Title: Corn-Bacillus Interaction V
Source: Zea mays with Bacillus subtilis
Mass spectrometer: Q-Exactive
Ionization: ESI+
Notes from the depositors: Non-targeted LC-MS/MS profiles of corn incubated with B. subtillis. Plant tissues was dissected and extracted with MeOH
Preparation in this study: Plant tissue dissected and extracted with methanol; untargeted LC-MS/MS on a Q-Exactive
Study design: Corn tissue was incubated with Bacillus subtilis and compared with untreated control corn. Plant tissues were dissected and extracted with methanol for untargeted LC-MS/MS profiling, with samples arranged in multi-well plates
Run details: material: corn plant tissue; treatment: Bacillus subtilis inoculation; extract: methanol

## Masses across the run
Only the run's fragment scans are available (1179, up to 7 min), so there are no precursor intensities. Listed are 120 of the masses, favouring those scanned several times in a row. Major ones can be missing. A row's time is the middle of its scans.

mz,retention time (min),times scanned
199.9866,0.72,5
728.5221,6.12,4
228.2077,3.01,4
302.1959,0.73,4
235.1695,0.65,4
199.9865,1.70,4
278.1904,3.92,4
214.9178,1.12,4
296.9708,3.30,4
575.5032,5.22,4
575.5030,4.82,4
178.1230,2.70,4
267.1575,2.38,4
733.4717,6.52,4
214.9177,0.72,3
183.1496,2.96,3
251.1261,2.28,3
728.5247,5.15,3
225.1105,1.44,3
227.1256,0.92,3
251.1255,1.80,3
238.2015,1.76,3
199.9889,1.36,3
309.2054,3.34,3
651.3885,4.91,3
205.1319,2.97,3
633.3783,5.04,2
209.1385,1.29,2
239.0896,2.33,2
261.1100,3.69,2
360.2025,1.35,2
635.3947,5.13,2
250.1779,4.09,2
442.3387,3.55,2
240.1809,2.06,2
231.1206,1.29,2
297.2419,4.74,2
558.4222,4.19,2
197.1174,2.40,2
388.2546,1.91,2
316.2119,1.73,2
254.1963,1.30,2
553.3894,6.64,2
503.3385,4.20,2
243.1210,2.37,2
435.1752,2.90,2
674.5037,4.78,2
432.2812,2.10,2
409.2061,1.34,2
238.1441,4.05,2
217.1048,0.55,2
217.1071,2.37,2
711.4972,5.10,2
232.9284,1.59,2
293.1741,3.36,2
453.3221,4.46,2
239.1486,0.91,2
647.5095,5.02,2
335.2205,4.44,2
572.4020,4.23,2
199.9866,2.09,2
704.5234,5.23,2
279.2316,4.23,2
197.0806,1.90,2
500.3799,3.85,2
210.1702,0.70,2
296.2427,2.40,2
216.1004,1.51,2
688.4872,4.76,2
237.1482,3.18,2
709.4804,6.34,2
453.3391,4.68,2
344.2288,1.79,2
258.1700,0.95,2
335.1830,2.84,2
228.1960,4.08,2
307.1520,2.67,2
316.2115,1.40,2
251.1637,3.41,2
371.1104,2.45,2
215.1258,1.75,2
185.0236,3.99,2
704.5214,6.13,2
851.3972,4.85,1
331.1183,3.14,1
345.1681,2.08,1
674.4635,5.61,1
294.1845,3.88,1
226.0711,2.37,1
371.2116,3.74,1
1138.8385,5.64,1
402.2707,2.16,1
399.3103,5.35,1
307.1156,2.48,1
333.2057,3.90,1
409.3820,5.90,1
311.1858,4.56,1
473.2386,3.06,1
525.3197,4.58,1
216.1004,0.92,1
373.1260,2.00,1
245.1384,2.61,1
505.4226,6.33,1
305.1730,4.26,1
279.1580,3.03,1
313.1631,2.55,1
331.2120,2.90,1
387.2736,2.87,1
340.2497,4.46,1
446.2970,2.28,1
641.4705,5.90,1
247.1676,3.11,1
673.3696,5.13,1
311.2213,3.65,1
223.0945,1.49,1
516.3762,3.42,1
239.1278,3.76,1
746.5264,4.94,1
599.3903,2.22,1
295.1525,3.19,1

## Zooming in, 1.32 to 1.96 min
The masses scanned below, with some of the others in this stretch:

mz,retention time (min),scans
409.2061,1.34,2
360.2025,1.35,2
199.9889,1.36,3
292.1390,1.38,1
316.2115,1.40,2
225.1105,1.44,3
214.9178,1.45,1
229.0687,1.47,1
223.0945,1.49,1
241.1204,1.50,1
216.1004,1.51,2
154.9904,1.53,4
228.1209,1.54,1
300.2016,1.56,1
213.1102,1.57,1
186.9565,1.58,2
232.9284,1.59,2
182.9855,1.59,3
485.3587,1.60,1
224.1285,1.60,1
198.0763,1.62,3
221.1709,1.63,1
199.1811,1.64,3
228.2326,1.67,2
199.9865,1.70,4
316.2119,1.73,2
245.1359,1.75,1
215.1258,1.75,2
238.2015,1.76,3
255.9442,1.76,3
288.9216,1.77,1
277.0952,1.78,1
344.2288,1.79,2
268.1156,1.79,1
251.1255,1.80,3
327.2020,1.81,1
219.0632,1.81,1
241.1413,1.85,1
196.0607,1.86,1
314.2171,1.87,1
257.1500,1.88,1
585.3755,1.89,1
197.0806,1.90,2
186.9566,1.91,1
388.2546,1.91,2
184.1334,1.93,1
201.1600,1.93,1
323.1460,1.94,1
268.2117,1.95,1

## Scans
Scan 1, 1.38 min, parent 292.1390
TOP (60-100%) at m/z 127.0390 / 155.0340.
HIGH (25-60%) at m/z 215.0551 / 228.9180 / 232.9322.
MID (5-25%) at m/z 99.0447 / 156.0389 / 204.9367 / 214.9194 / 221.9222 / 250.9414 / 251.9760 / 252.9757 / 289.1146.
C12H22NO7+; most likely C12H18O7 as [M+NH4]+. No structure assigned.
Assigned peaks: 99.0447 C5H7O2+; 127.0390 C6H7O3+; 155.0340 C7H7O4+; 215.0551 C9H11O6+

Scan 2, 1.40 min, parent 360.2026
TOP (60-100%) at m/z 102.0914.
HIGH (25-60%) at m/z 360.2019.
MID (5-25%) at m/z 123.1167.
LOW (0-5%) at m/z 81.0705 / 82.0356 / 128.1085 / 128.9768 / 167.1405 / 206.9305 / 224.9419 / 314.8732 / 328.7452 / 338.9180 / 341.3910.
C17H30NO7+; most likely C17H29NO7 as [M+H]+. No structure assigned.
Assigned peaks: 81.0705 C6H9+; 102.0914 C5H12NO+; 123.1167 C9H15+; 360.2019 C17H30NO7+ precursor
Candidates for C17H29NO7 [M+H]+, with the chance of each: CC1(C)CC(OC(=O)CC(CC(=O)O)C(=O)O)CC(C)(C)N1CCO (in silico) 13%; other 87%

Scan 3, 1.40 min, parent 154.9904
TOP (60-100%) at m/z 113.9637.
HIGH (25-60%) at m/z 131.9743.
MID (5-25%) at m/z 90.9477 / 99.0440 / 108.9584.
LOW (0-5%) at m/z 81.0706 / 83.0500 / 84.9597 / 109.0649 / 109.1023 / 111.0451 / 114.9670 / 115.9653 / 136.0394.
Likely inorganic or metal-containing ion.

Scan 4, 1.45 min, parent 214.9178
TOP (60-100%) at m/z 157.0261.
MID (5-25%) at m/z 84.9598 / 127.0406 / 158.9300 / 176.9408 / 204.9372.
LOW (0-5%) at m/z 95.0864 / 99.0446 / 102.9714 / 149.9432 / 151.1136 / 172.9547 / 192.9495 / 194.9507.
Likely inorganic or metal-containing ion.

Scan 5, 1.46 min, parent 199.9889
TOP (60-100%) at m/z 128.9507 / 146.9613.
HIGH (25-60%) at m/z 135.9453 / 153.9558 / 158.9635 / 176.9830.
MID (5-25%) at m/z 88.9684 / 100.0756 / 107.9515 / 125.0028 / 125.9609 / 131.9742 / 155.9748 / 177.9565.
Likely inorganic or metal-containing ion.

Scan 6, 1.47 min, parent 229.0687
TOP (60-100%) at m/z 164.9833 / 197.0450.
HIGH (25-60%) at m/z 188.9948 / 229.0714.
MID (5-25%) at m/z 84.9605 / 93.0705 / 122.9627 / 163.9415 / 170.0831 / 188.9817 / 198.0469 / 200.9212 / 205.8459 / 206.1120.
Ion formula probably C8H14NaO6+. The call may need more than this one scan.

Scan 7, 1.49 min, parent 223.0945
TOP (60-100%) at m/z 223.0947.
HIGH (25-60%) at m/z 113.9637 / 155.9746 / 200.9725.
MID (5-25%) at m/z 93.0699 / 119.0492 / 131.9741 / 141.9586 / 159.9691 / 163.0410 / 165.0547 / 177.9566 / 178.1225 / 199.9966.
Ion formula probably C10H16NaO4+. This scan alone may not settle the call. Some main peaks are unassigned, so the spectrum may be mixed.

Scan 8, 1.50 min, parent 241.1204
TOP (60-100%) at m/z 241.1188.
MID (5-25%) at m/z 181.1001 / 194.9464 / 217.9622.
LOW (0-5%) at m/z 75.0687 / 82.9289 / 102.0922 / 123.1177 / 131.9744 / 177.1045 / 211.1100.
Neutral losses: CH2O to 211.1100, C2H4O2 to 181.1001, CH2O2 + H2O to 177.1045. Fragments with one fitting formula: 123.1177 C9H15+, 102.0922 C5H12NO+.

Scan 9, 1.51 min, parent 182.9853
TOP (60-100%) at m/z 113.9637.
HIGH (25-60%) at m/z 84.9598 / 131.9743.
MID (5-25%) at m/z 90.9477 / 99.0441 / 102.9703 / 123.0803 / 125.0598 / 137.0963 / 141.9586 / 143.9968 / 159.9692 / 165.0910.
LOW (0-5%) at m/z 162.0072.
Likely inorganic or metal-containing ion.

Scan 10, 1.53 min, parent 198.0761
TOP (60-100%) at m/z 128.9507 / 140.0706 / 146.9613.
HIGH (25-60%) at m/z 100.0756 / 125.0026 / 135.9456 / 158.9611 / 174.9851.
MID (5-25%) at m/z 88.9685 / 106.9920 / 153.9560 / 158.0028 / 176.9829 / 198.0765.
Ion formula probably C9H12NO4+. This scan alone may not settle the call. Some main peaks are unassigned, so the spectrum may be mixed.

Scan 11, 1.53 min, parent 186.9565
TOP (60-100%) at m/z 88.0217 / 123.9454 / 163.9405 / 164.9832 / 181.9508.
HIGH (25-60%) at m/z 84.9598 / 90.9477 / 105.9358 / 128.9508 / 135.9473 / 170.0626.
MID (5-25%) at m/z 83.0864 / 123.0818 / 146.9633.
Likely inorganic or metal-containing ion.

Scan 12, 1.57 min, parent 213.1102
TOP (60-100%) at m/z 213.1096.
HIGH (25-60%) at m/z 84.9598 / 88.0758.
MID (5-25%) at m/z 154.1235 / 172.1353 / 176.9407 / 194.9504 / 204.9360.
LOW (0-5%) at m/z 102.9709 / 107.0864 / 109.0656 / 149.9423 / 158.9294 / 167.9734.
Fragments with one fitting formula: 88.0758 C4H10NO+.

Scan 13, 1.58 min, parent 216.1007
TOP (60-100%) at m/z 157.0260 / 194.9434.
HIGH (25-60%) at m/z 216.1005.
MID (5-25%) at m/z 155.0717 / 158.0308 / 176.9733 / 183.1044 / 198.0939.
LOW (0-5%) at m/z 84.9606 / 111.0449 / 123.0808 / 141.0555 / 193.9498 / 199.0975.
Ion formula probably C11H15NNaO2+. Another ion of the same compound would help confirm this.

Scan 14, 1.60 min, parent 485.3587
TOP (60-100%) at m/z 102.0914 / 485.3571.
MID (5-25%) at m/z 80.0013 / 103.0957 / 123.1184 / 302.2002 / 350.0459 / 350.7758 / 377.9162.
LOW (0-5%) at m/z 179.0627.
Tentatively CC1(C)CC(OC(=O)CCC(=O)OC2CC(C)(C)N(CCO)C(C)(C)C2)CC(C)(C)N1CCO (C26H48N2O6, [M+H]+). This scan alone may not settle the call.
Assigned peaks: 102.0914 C5H12NO+; 485.3571 C26H49N2O6+ precursor
Candidates for C26H48N2O6 [M+H]+, with the chance of each: CC1(C)CC(OC(=O)CCC(=O)OC2CC(C)(C)N(CCO)C(C)(C)C2)CC(C)(C)N1CCO 60%; CCON1C(C)(C)CC(OC(=O)CCC(=O)OC2CC(C)(C)N(OCC)C(C)(C)C2)CC1(C)C 4%; other 36%

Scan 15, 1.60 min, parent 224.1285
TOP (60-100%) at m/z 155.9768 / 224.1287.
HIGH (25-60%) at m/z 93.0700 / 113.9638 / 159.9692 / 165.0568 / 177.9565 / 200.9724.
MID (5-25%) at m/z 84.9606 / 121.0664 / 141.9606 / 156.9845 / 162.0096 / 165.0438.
Ion formula probably C12H18NO3+. The call may need more than this one scan. Some main peaks are unassigned, so the spectrum may be mixed.

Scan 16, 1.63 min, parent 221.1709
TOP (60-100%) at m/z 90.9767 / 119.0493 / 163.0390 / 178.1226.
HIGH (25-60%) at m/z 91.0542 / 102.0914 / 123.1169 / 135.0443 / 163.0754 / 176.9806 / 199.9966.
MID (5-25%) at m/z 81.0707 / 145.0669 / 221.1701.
Unknown.

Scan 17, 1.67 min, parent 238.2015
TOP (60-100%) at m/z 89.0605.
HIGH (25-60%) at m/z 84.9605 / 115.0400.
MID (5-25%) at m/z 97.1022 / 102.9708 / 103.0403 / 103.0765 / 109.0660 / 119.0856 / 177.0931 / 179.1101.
Unassigned.

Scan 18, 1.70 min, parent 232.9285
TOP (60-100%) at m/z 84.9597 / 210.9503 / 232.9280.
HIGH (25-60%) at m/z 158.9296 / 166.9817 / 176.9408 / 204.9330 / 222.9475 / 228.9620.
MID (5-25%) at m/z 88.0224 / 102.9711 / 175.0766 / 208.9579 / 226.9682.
Likely inorganic or metal-containing ion.

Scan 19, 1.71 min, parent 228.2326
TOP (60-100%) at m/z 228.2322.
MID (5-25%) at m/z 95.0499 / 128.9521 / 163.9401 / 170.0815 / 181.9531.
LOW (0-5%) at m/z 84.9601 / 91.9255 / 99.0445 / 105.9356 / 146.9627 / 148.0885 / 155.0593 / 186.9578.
Likely inorganic or metal-containing ion.

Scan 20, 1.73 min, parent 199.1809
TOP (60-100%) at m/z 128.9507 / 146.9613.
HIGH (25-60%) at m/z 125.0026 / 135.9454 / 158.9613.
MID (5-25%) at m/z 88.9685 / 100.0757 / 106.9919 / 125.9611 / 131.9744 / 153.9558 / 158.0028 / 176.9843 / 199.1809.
Ion formula probably C11H23N2O+. The call may need more than this one scan. Some main peaks are unassigned, so the spectrum may be mixed.

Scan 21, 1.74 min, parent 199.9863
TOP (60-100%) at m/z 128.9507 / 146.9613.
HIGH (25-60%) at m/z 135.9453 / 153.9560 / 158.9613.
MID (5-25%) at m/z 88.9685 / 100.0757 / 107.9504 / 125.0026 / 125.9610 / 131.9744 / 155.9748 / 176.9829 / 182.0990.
Likely inorganic or metal-containing ion.

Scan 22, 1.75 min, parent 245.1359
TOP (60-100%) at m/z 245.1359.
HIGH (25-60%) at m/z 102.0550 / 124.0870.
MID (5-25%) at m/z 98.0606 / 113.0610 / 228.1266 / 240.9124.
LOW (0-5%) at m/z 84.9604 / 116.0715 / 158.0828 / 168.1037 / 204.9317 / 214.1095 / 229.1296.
Ion formula probably C10H22NaO5+. Another ion of the same compound would help confirm this.

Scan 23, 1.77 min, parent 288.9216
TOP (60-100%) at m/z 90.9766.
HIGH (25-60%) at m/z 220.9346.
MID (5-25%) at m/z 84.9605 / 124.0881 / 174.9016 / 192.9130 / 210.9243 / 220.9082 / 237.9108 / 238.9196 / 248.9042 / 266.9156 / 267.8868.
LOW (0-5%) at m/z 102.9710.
Likely inorganic or metal-containing ion.

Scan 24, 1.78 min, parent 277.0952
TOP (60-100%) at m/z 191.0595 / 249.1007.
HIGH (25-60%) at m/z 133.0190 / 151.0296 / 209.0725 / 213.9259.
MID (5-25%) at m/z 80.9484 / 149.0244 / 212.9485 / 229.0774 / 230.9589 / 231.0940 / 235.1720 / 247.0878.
Probably not a sample metabolite as such: calcium adduct ion, CaC11H20NO3Na+.

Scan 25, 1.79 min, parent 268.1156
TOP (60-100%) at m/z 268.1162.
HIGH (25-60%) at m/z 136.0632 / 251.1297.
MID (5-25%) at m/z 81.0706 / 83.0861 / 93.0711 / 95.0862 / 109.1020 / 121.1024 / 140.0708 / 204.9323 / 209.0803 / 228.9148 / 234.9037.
Ion formula probably C11H19NNaO5+. Another ion of the same compound would help confirm this.

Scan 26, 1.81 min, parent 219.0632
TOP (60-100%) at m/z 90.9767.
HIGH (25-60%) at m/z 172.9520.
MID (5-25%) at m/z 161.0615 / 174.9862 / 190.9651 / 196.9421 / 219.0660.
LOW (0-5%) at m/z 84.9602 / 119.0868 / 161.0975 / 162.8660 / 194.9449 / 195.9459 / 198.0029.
The ion is C10H12NaO4+. Another ion of the same compound would help confirm this. Some main peaks are unassigned, so the spectrum may be mixed.

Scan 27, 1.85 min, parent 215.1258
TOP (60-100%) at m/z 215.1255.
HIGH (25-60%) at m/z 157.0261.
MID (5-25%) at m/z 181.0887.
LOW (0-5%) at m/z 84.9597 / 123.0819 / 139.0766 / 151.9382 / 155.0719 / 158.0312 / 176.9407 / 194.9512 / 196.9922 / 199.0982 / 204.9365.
Ion formula probably C9H20NaO4+. Another ion of the same compound would help confirm this.

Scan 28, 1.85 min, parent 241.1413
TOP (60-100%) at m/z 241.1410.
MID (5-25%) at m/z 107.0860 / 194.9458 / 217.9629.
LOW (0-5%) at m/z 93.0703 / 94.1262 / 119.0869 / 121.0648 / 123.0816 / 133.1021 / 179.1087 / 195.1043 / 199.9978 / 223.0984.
No annotation.

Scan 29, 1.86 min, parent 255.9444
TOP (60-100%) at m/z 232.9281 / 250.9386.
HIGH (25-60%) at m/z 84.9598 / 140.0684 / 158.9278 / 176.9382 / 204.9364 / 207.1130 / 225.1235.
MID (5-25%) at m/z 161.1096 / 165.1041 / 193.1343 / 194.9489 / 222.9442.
Likely inorganic or metal-containing ion.

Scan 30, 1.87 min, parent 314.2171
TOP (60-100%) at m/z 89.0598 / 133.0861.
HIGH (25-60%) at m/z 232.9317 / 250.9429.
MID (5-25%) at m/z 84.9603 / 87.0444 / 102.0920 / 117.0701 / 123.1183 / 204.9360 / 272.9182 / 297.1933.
Tentatively hexaethylene glycol monomethyl ether, COCCOCCOCCOCCOCCOCCO (C13H28O7, [M+NH4]+).
Assigned peaks: 87.0444 C4H7O2+; 89.0598 C4H9O2+; 117.0701 C9H9+; 133.0861 C6H13O3+
Candidates for C13H28O7 [M+NH4]+, with the chance of each: hexaethylene glycol monomethyl ether, COCCOCCOCCOCCOCCOCCO 52%; OCCCOCCOCCOCCOCCOCCO 10%; other 38%

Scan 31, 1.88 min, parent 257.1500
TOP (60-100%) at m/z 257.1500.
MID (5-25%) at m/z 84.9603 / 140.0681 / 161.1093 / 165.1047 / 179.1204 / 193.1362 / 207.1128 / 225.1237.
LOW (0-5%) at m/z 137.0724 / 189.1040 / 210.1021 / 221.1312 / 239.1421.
Ion formula probably C12H21N2O4+. The call may need more than this one scan.

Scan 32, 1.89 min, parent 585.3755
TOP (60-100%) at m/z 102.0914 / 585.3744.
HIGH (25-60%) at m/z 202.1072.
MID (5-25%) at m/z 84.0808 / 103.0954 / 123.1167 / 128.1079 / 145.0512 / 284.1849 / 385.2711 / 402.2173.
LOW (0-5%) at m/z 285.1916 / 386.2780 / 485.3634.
Ion formula probably C30H53N2O9+.
Assigned peaks: 84.0808 C5H10N+; 102.0914 C5H12NO+; 123.1167 C9H15+; 128.1079 C7H14NO+; 202.1072 C9H16NO4+; 284.1849 C15H26NO4+; 385.2711 C20H37N2O5+; 585.3744 C30H53N2O9+ precursor
Candidates for C30H52N2O9 [M+H]+, with the chance of each: CC1(C)CC(OC(=O)CCC(=O)OC2CC(C)(C)N(CCOC(=O)CCC(=O)O)C(C)(C)C2)CC(C)(C)N1CCO (in silico) 10%; other 90%

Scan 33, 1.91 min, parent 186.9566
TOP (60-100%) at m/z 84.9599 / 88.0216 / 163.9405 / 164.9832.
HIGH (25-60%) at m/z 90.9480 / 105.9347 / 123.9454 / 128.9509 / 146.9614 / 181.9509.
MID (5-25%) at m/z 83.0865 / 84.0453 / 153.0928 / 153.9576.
Likely inorganic or metal-containing ion.

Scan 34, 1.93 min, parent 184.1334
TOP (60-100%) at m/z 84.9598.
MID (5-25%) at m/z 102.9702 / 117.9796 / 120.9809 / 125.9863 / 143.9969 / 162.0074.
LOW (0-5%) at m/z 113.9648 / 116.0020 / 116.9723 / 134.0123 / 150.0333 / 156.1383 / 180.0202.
The ion is C10H18NO2+. Another ion of the same compound would help confirm this. Some main peaks are unassigned, so the spectrum may be mixed.

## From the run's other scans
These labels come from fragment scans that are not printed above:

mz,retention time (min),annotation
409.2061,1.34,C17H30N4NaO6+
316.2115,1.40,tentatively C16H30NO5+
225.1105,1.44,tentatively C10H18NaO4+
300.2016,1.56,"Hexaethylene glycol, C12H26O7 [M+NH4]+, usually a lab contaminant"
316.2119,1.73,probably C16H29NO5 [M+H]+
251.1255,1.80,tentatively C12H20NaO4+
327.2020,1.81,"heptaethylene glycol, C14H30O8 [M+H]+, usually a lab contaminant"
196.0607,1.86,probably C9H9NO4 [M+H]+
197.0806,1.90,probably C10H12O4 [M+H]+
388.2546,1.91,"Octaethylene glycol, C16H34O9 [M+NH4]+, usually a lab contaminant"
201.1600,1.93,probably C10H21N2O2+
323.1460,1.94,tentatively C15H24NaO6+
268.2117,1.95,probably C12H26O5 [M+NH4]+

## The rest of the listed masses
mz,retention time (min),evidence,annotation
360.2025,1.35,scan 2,probably C17H29NO7 [M+H]+
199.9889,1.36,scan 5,probably an inorganic or metal-containing ion
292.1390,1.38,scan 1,probably C12H18O7 [M+NH4]+
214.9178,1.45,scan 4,probably an inorganic or metal-containing ion
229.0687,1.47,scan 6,tentatively C8H14NaO6+
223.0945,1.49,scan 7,tentatively C10H16NaO4+ (the spectrum may be mixed)
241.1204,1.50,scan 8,unlabelled
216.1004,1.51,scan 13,tentatively C11H15NNaO2+
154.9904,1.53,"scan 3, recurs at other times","probably an inorganic or metal-containing ion (perhaps background, or a peak's tail)"
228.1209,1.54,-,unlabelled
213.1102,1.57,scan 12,unlabelled
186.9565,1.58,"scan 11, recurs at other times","probably an inorganic or metal-containing ion (perhaps background, or a peak's tail)"
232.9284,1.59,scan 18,probably an inorganic or metal-containing ion
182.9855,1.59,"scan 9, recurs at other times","probably an inorganic or metal-containing ion (perhaps background, or a peak's tail)"
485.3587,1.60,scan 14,"tentatively CC1(C)CC(OC(=O)CCC(=O)OC2CC(C)(C)N(CCO)C(C)(C)C2)CC(C)(C)N1CCO, C26H48N2O6 [M+H]+, usually a lab contaminant"
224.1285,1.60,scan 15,tentatively C12H18NO3+ (the spectrum may be mixed)
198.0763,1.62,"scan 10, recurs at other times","tentatively C9H12NO4+ (the spectrum may be mixed) (perhaps background, or a peak's tail)"
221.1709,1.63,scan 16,unlabelled
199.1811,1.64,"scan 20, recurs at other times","tentatively C11H23N2O+ (the spectrum may be mixed) (perhaps background, or a peak's tail)"
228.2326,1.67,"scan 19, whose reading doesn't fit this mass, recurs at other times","unlabelled (perhaps background, or a peak's tail)"
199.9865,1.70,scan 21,probably an inorganic or metal-containing ion
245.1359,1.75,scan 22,tentatively C10H22NaO5+
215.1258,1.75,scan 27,tentatively C9H20NaO4+
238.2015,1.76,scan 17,unlabelled
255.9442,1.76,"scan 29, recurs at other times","probably an inorganic or metal-containing ion (perhaps background, or a peak's tail)"
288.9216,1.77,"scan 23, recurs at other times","probably an inorganic or metal-containing ion (perhaps background, or a peak's tail)"
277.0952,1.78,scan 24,probably a calcium adduct ion
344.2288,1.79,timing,"probably [M+NH4]+ of the molecule that gives 327.2020 (heptaethylene glycol), usually a lab contaminant"
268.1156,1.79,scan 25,tentatively C11H19NNaO5+
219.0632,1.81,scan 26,probably C10H12NaO4+ (the spectrum may be mixed)
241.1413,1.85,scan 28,unlabelled
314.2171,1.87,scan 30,"tentatively hexaethylene glycol monomethyl ether, C13H28O7 [M+NH4]+, usually a lab contaminant"
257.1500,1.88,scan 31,tentatively C12H21N2O4+
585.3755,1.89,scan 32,tentatively C30H53N2O9+
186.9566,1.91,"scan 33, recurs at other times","probably an inorganic or metal-containing ion (perhaps background, or a peak's tail)"
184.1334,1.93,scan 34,probably C10H18NO2+ (the spectrum may be mixed)

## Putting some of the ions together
- At 1.81 min, 2 masses probably come from one molecule, heptaethylene glycol (C14H30O8), usually a lab contaminant: 327.2020 [M+H]+ and 344.2288 [M+NH4]+.